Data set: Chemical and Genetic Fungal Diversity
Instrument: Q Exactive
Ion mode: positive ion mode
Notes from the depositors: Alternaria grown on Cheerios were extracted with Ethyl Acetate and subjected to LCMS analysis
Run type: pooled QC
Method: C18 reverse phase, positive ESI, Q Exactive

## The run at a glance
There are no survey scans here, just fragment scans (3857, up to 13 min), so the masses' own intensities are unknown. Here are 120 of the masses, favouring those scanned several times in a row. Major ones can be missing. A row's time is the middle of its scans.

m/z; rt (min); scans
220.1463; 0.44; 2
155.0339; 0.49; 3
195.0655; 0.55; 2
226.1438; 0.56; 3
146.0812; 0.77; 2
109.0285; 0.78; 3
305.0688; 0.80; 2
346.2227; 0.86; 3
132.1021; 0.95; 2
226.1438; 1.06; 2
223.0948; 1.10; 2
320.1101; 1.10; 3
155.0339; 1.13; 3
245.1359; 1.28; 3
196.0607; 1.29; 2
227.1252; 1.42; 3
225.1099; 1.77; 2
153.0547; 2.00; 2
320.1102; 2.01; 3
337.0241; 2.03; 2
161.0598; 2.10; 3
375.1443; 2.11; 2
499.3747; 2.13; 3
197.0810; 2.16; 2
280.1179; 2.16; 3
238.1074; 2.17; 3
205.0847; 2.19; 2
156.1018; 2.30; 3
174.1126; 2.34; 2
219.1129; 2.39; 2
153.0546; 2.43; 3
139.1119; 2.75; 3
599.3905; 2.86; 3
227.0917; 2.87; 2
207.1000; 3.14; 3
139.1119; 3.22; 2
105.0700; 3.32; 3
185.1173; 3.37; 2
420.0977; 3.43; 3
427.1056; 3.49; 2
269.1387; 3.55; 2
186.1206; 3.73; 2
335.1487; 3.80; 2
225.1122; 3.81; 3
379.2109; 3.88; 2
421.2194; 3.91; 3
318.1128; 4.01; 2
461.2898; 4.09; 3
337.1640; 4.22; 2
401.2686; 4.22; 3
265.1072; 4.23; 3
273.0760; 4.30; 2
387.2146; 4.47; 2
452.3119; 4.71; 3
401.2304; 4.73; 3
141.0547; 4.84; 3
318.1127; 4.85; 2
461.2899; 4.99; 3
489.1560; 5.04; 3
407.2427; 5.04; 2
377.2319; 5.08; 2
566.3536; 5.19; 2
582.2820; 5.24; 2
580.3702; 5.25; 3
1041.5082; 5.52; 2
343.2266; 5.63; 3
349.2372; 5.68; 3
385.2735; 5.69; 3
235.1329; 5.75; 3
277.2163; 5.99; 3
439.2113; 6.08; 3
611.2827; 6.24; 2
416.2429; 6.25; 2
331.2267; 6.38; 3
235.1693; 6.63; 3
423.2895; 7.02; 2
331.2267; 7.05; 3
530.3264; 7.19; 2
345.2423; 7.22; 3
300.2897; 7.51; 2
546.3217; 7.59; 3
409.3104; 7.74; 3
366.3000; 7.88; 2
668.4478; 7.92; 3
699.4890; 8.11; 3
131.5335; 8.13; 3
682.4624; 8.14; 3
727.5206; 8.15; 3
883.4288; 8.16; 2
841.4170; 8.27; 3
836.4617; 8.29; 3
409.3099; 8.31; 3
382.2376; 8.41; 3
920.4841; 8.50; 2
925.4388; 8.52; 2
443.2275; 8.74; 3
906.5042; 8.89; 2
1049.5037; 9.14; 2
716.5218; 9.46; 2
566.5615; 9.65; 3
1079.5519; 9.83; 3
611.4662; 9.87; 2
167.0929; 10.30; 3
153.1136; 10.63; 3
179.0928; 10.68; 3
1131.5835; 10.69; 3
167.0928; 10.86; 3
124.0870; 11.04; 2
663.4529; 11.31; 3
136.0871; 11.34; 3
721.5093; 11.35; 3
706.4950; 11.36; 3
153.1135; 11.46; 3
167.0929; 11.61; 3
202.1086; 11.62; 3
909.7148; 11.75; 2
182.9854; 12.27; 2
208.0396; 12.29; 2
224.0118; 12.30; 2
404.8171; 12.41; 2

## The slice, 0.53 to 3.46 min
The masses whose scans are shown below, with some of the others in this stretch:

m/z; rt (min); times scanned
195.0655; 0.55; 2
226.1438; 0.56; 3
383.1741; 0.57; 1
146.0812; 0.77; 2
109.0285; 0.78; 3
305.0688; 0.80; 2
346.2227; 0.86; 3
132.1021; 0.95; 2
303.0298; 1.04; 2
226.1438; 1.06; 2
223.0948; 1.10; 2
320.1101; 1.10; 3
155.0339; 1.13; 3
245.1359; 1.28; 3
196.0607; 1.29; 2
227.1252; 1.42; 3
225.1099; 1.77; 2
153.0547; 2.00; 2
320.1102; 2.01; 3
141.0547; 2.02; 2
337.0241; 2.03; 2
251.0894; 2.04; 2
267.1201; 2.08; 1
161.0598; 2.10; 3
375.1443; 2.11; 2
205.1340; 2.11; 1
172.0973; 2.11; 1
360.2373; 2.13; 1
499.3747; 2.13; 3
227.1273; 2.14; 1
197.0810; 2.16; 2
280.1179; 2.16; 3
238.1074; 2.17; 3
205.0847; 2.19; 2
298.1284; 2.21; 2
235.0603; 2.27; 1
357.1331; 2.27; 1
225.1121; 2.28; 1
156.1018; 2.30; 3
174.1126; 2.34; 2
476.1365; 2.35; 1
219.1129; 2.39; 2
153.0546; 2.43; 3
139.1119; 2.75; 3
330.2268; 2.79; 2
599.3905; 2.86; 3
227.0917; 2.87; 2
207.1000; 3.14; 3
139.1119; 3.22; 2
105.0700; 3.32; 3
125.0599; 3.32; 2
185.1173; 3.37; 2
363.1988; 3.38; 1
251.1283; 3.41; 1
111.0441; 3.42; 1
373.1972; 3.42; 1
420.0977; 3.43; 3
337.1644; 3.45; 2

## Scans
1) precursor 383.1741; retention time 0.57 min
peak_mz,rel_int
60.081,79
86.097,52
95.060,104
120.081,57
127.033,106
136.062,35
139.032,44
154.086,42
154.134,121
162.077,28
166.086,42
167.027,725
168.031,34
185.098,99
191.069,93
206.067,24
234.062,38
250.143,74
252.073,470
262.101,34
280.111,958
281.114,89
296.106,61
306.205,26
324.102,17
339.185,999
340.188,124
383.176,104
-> Neutral losses: CO2 to 339.185. Fragments with one fitting formula: 154.134 C8H16N3+, 120.081 C8H10N+, 95.060 C5H7N2+, 86.097 C5H12N+, 60.081 C3H10N+. No formula scored well. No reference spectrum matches.

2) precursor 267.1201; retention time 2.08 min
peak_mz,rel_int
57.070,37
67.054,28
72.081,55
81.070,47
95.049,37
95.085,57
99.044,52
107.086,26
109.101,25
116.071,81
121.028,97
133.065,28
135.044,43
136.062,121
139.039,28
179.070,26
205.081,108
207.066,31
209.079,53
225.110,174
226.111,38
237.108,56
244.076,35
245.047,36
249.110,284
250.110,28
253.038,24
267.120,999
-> Best ion formula, uncertain: C12H20NaO5+. (p = 0.56).
Assigned peaks:
57.070 C4H9+
67.054 C5H7+
81.070 C6H9+
95.049 C6H7O+
95.085 C7H11+
99.044 C5H7O2+
107.086 C8H11+
109.101 C8H13+
121.028 C7H5O2+
133.065 C9H9O+
135.044 C8H7O2+
139.039 C7H7O3+
179.070 C10H11O3+
209.079 C9H14NaO4+ (loss of C3H6O)
225.110 C10H18NaO4+ (loss of C2H2O)
249.110 C12H18NaO4+ (loss of H2O)
267.120 C12H20NaO5+ precursor

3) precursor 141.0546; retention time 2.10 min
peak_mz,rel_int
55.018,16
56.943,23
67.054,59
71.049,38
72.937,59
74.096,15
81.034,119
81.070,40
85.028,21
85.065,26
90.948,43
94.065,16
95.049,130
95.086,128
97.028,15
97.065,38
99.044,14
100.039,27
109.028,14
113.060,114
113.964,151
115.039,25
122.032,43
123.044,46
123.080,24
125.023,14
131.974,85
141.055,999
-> Best ion formula, uncertain: C7H9O3+. (p = 0.90).
Assigned peaks:
55.018 C3H3O+ (loss of C4H6O2)
67.054 C5H7+ (loss of C2H2O3)
71.049 C4H7O+ (loss of C3H2O2)
81.034 C5H5O+ (loss of C2H4O2)
85.028 C4H5O2+ (loss of C3H4O)
85.065 C5H9O+ (loss of C2O2)
95.049 C6H7O+ (loss of CH2O2)
97.028 C5H5O2+ (loss of C2H4O)
97.065 C6H9O+ (loss of CO2)
99.044 C5H7O2+ (loss of C2H2O)
109.028 C6H5O2+ (loss of CH4O)
113.060 C6H9O2+ (loss of CO)
115.039 C5H7O3+ (loss of C2H2)
123.044 C7H7O2+ (loss of H2O)
125.023 C6H5O3+ (loss of CH4)
141.055 C7H9O3+ precursor

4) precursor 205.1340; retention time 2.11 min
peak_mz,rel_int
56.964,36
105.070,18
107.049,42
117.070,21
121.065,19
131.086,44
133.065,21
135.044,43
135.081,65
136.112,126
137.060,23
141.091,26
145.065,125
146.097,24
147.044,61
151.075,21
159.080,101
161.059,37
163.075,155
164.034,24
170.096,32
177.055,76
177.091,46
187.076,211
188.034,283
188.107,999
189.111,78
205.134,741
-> Best ion formula, uncertain: C12H17N2O+. (p = 0.79).
Assigned peaks:
107.049 C7H7O+ (loss of C5H10N2)
131.086 C10H11+ (loss of C2H6N2O)
135.081 C9H11O+ (loss of C3H6N2)
136.112 C9H14N+ (loss of C3H3NO)
145.065 C10H9O+ (loss of C2H8N2)
159.080 C11H11O+ (loss of CH6N2)
188.107 C12H14NO+ (loss of NH3)
205.134 C12H17N2O+ precursor

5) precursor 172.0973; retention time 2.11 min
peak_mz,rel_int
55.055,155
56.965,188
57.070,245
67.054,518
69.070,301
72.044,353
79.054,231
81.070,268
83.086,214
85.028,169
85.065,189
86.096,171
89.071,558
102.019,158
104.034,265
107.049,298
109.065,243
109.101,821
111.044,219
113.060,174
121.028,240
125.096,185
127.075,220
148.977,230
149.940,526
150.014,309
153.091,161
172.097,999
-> Best ion formula, uncertain: C8H14NO3+. (p = 0.77).
Assigned peaks:
55.055 C4H7+
57.070 C4H9+
67.054 C5H7+
69.070 C5H9+
72.044 C3H6NO+
79.054 C6H7+ (loss of C2H7NO3)
81.070 C6H9+ (loss of C2H5NO3)
83.086 C6H11+ (loss of C2H3NO3)
85.028 C4H5O2+ (loss of C4H9NO)
85.065 C5H9O+ (loss of C3H5NO2)
86.096 C5H12N+ (loss of C3H2O3)
102.019 C3H4NO3+ (loss of C5H10)
104.034 C3H6NO3+ (loss of C5H8)
107.049 C7H7O+
109.065 C7H9O+ (loss of CH5NO2)
111.044 C6H7O2+ (loss of C2H7NO)
113.060 C6H9O2+ (loss of C2H5NO)
127.075 C7H11O2+ (loss of CH3NO)
172.097 C8H14NO3+ precursor

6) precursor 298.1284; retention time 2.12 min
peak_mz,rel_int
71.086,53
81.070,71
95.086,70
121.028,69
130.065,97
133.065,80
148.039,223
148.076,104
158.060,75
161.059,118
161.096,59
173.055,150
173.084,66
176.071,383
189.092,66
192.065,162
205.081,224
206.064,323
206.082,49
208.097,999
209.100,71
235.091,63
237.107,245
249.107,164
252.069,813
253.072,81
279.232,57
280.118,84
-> Best ion formula, uncertain: C14H20NO6+. (p = 0.79).
Ranked candidates for C14H19NO6 [M+H]+:
0.10 Triticone E, CCC=C1C=CC(=O)C(O)C12C(=O)N(OC)C(C)(O)C2O
0.90 other
Assigned peaks:
71.086 C5H11+
81.070 C6H9+
95.086 C7H11+
121.028 C7H5O2+
130.065 C9H8N+
133.065 C9H9O+
148.039 C8H6NO2+
148.076 C9H10NO+
158.060 C10H8NO+
161.059 C10H9O2+
161.096 C11H13O+
176.071 C10H10NO2+
189.092 C12H13O2+
192.065 C10H10NO3+
208.097 C11H14NO3+ (loss of C3H6O3)
280.118 C14H18NO5+ (loss of H2O)

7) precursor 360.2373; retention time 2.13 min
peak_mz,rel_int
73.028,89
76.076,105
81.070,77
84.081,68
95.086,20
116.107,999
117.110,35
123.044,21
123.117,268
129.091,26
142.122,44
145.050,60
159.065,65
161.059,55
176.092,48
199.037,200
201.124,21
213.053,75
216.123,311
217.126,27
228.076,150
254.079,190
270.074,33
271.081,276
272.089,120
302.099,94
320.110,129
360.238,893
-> Best ion formula, uncertain: C18H34NO6+. (p = 0.59).
Assigned peaks:
73.028 C3H5O2+
76.076 C3H10NO+
81.070 C6H9+
84.081 C5H10N+
116.107 C6H14NO+
123.117 C9H15+
142.122 C8H16NO+
145.050 C6H9O4+
159.065 C7H11O4+
176.092 C7H14NO4+
216.123 C10H18NO4+
360.238 C18H34NO6+ precursor

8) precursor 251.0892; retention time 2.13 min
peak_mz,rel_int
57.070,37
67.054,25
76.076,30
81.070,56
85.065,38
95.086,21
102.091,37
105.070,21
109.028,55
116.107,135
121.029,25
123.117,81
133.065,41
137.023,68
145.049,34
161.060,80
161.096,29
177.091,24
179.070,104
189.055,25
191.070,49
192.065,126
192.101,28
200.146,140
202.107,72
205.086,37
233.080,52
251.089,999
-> Neutral losses: H2O to 233.080. Fragments with one fitting formula: 123.117 C9H15+, 116.107 C6H14NO+, 109.028 C6H5O2+, 105.070 C8H9+, 102.091 C5H12NO+, 95.086 C7H11+, 85.065 C5H9O+, 81.070 C6H9+, 76.076 C3H10NO+, 67.054 C5H7+, 57.070 C4H9+. No formula scored well. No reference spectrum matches.

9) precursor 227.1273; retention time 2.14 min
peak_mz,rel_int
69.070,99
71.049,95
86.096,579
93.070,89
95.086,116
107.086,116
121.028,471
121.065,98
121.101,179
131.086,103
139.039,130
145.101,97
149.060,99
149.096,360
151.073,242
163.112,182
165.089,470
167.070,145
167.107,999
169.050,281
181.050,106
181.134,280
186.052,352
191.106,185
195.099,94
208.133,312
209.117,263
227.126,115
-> Neutral losses: H2O to 209.117, 2 H2O to 191.106, C2H4O2 to 167.107, CH2O2 + H2O to 163.112. Fragments with one fitting formula: 169.050 C8H9O4+, 163.112 C11H15O+, 149.096 C10H13O+, 139.039 C7H7O3+, 121.101 C9H13+, 121.065 C8H9O+, 107.086 C8H11+, 95.086 C7H11+, 93.070 C7H9+, 86.096 C5H12N+, 71.049 C4H7O+, 69.070 C5H9+. No formula scored well. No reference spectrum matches.

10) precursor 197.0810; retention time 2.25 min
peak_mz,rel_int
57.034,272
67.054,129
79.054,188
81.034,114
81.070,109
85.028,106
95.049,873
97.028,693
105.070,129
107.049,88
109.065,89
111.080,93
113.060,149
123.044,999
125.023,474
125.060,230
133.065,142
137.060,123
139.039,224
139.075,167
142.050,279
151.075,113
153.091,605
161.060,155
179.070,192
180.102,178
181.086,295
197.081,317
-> Composition C10H13O4+; not identified further. (p = 1.00).
Assigned peaks:
57.034 C3H5O+
67.054 C5H7+
79.054 C6H7+
81.034 C5H5O+
81.070 C6H9+
85.028 C4H5O2+
95.049 C6H7O+
97.028 C5H5O2+
105.070 C8H9+ (loss of C2H4O4)
107.049 C7H7O+ (loss of C3H6O3)
109.065 C7H9O+ (loss of C3H4O3)
111.080 C7H11O+ (loss of C3H2O3)
113.060 C6H9O2+ (loss of C4H4O2)
123.044 C7H7O2+ (loss of C3H6O2)
125.023 C6H5O3+ (loss of C4H8O)
125.060 C7H9O2+ (loss of C3H4O2)
133.065 C9H9O+ (loss of CH2O2 + H2O)
137.060 C8H9O2+ (loss of C2H4O2)
139.039 C7H7O3+ (loss of C3H6O)
139.075 C8H11O2+ (loss of C2H2O2)
151.075 C9H11O2+ (loss of CH2O2)
153.091 C9H13O2+ (loss of CO2)
161.060 C10H9O2+ (loss of 2 H2O)
179.070 C10H11O3+ (loss of H2O)
197.081 C10H13O4+ precursor

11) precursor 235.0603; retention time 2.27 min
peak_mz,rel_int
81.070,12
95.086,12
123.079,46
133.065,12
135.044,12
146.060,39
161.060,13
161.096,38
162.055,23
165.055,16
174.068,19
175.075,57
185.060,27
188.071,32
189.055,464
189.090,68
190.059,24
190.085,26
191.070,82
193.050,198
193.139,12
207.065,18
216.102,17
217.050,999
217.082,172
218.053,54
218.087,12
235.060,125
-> C12H11O5+; most likely C12H10O5 as [M+H]+. No structure assigned. (p = 0.93).
Ranked candidates for C12H10O5 [M+H]+:
0.12 Cc1cc(=O)c2c(CC(=O)O)cc(O)cc2o1
0.08 Anhydrobrazilic Acid, COc1ccc2c(=O)c(CC(=O)O)coc2c1
0.04 6-acetyl-5,7-dihydroxy-2-methylchromen-4-one, CC(=O)c1c(O)cc2oc(C)cc(=O)c2c1O
0.76 other
Assigned peaks:
189.055 C11H9O3+ (loss of CH2O2)
191.070 C11H11O3+ (loss of CO2)
193.050 C10H9O4+ (loss of C2H2O)
217.050 C12H9O4+ (loss of H2O)
235.060 C12H11O5+ precursor

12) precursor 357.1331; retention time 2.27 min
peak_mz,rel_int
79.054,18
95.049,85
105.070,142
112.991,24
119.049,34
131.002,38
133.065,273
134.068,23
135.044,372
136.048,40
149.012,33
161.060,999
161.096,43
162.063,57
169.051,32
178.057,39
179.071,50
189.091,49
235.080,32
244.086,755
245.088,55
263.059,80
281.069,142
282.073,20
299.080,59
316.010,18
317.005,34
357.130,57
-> Composition C20H21O6+; not identified further. (p = 0.96).
Assigned peaks:
95.049 C6H7O+
105.070 C8H9+
133.065 C9H9O+
135.044 C8H7O2+
161.060 C10H9O2+
161.096 C11H13O+
179.071 C10H11O3+
189.091 C12H13O2+
357.130 C20H21O6+ precursor

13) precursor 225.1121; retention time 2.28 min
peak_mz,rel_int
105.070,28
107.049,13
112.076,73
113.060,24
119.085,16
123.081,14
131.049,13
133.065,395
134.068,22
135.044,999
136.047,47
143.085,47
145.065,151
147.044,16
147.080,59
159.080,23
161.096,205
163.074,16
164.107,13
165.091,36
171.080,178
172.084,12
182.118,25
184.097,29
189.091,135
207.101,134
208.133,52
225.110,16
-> C12H17O4+; most likely C12H16O4 as [M+H]+. No structure assigned. (p = 0.98).
Ranked candidates for C12H16O4 [M+H]+:
0.31 1-(1,3-Dihydro-4-hydroxy-1-isobenzofuran, CC(O)C(O)CC1OCc2c(O)cccc21
0.12 Vaccinol L, CC(O)C(O)CCc1cccc(O)c1C=O
0.06 Xylarinol B, CC(O)C1CC(O)c2cccc(O)c2CO1
0.51 other
Assigned peaks:
133.065 C9H9O+ (loss of C3H8O3)
135.044 C8H7O2+ (loss of C4H10O2)
143.085 C11H11+
145.065 C10H9O+
147.080 C10H11O+ (loss of C2H6O3)
161.096 C11H13O+ (loss of CH2O2 + H2O)
171.080 C12H11O+ (loss of 3 H2O)
189.091 C12H13O2+ (loss of 2 H2O)
207.101 C12H15O3+ (loss of H2O)
225.110 C12H17O4+ precursor

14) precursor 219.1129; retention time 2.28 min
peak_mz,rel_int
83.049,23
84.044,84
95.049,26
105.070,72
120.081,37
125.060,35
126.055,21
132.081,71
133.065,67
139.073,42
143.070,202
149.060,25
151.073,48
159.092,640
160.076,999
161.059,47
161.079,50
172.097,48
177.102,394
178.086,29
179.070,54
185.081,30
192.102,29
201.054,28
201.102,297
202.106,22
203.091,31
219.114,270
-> C12H15N2O2+; most likely C12H14N2O2 as [M+H]+. No structure assigned. (p = 0.83).
Assigned peaks:
84.044 C4H6NO+
105.070 C8H9+
132.081 C9H10N+ (loss of C3H5NO2)
133.065 C9H9O+ (loss of C3H6N2O)
159.092 C10H11N2+ (loss of C2H4O2)
160.076 C10H10NO+ (loss of C2H5NO)
161.059 C10H9O2+ (loss of C2H6N2)
177.102 C10H13N2O+ (loss of C2H2O)
201.102 C12H13N2O+ (loss of H2O)
219.114 C12H15N2O2+ precursor

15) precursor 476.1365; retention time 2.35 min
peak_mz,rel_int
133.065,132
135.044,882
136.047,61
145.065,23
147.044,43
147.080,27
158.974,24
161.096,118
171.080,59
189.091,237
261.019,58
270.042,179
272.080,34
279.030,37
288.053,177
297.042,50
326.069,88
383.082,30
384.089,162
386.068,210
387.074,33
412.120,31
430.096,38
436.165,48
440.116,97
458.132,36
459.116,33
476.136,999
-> Neutral losses: 2 H2O to 440.116. No formula scored well. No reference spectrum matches.

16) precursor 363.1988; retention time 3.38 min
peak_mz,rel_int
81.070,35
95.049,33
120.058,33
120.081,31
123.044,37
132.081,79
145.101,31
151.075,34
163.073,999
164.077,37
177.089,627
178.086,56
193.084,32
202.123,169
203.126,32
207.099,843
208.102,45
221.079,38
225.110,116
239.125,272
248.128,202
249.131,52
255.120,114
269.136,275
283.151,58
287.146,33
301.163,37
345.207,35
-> C13H27N6O6+; most likely C13H26N6O6 as [M+H]+. No structure assigned. (p = 0.91). Class: Organonitrogen compounds.
Ranked candidates for C13H26N6O6 [M+H]+:
0.46 COCN(CO)c1nc(N(CO)COC)nc(N(COC)COC)n1
0.23 COCN(COC)c1nc(N(CO)CO)nc(N(COC)COC)n1
0.31 other
Assigned peaks:
132.081 C9H10N+
163.073 C6H7N6+
177.089 C7H9N6+
178.086 C10H12NO2+
269.136 C10H17N6O3+
283.151 C11H19N6O3+

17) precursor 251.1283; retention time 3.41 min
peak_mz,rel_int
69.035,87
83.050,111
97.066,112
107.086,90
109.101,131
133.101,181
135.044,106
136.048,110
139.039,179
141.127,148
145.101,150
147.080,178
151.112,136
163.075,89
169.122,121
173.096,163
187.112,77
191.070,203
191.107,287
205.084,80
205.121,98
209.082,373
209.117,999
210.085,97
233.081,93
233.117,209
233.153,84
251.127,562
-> Composition C14H19O4+; not identified further. (p = 0.99).
Assigned peaks:
107.086 C8H11+
109.101 C8H13+
133.101 C10H13+
135.044 C8H7O2+
139.039 C7H7O3+
145.101 C11H13+
147.080 C10H11O+
151.112 C10H15O+
163.075 C10H11O2+ (loss of C4H8O2)
169.122 C10H17O2+ (loss of C4H2O2)
173.096 C12H13O+ (loss of C2H6O3)
187.112 C13H15O+ (loss of CH2O2 + H2O)
191.070 C11H11O3+ (loss of C3H8O)
191.107 C12H15O2+ (loss of C2H4O2)
205.121 C13H17O2+ (loss of CH2O2)
209.082 C11H13O4+ (loss of C3H6)
209.117 C12H17O3+ (loss of C2H2O)
233.117 C14H17O3+ (loss of H2O)
251.127 C14H19O4+ precursor

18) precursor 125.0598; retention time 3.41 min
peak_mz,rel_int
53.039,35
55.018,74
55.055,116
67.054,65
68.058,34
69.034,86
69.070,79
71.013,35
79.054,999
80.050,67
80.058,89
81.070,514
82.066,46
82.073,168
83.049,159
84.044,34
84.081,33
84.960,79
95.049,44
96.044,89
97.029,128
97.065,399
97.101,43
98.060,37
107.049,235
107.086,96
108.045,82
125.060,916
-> Composition C7H9O2+; not identified further. (p = 1.00).
Assigned peaks:
55.018 C3H3O+ (loss of C4H6O)
55.055 C4H7+ (loss of C3H2O2)
67.054 C5H7+ (loss of C2H2O2)
69.034 C4H5O+ (loss of C3H4O)
69.070 C5H9+ (loss of C2O2)
79.054 C6H7+ (loss of CH2O2)
81.070 C6H9+ (loss of CO2)
83.049 C5H7O+ (loss of C2H2O)
95.049 C6H7O+ (loss of CH2O)
97.029 C5H5O2+ (loss of C2H4)
97.065 C6H9O+ (loss of CO)
107.049 C7H7O+ (loss of H2O)
125.060 C7H9O2+ precursor

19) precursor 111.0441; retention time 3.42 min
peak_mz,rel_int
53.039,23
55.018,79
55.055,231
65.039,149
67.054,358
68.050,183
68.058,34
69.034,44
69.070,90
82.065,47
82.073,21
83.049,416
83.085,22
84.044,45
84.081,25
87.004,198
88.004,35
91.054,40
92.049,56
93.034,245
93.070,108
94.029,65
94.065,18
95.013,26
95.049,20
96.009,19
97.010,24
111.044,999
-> Composition C6H7O2+; not identified further. (p = 1.00).
Assigned peaks:
53.039 C4H5+ (loss of C2H2O2)
55.018 C3H3O+ (loss of C3H4O)
55.055 C4H7+ (loss of C2O2)
65.039 C5H5+ (loss of CH2O2)
67.054 C5H7+ (loss of CO2)
69.034 C4H5O+ (loss of C2H2O)
83.049 C5H7O+ (loss of CO)
93.034 C6H5O+ (loss of H2O)
95.013 C5H3O2+ (loss of CH4)
111.044 C6H7O2+ precursor

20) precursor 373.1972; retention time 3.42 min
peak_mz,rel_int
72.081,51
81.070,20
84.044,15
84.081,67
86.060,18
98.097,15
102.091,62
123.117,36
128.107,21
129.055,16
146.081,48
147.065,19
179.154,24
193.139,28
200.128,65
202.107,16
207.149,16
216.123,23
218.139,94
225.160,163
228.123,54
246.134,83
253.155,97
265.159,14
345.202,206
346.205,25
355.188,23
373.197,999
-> Composition C17H29N2O7+; not identified further. (p = 0.93).
Assigned peaks:
72.081 C4H10N+
81.070 C6H9+
84.044 C4H6NO+
84.081 C5H10N+
86.060 C4H8NO+
98.097 C6H12N+
102.091 C5H12NO+
123.117 C9H15+
128.107 C7H14NO+
129.055 C6H9O3+
146.081 C6H12NO3+
147.065 C6H11O4+
179.154 C11H19N2+
200.128 C10H18NO3+
202.107 C9H16NO4+
207.149 C12H19N2O+
216.123 C10H18NO4+
218.139 C10H20NO4+
225.160 C12H21N2O2+
228.123 C11H18NO4+
246.134 C11H20NO5+
253.155 C13H21N2O3+
345.202 C16H29N2O6+ (loss of CO)
373.197 C17H29N2O7+ precursor

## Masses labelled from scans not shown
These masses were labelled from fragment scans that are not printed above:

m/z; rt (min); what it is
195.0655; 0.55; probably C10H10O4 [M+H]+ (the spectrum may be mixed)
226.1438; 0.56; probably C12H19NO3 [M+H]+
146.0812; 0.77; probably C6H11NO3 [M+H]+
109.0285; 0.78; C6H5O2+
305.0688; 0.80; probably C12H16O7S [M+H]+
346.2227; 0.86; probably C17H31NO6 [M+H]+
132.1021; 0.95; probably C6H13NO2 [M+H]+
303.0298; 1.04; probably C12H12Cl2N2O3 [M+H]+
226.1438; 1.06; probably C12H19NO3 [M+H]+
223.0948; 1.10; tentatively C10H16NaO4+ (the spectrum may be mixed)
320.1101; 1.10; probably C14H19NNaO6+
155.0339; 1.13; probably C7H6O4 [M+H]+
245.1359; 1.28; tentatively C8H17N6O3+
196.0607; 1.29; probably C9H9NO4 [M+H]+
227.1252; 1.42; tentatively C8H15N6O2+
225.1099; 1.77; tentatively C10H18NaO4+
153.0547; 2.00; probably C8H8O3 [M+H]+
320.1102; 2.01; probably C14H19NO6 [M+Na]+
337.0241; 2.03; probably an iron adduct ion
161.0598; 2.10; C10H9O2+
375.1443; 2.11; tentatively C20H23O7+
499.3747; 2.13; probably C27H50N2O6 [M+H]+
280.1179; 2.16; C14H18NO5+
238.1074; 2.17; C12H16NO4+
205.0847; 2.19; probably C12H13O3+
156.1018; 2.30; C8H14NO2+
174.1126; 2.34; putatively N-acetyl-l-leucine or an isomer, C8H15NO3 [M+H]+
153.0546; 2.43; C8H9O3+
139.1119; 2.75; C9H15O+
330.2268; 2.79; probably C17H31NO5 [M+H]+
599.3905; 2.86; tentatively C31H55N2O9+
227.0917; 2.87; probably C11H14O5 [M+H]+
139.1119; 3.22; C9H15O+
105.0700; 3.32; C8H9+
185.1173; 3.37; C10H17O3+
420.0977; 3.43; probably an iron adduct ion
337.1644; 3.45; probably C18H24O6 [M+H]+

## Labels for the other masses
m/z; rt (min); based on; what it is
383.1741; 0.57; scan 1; unassigned
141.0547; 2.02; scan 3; tentatively C7H9O3+
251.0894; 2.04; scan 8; unassigned
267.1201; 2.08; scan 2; tentatively C12H20NaO5+
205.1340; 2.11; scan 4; tentatively C12H17N2O+
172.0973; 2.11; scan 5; tentatively C8H14NO3+
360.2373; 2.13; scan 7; tentatively C18H34NO6+
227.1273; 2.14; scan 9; unassigned
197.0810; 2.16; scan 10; C10H13O4+
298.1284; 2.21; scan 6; tentatively C14H20NO6+
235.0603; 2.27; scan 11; probably C12H10O5 [M+H]+
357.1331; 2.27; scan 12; C20H21O6+
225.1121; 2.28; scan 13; probably C12H16O4 [M+H]+
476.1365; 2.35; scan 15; unassigned
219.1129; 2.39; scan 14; probably C12H14N2O2 [M+H]+
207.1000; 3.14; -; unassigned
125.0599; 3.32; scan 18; C7H9O2+
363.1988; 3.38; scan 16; probably C13H26N6O6 [M+H]+
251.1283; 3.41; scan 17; C14H19O4+
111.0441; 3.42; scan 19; C6H7O2+
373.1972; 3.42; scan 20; C17H29N2O7+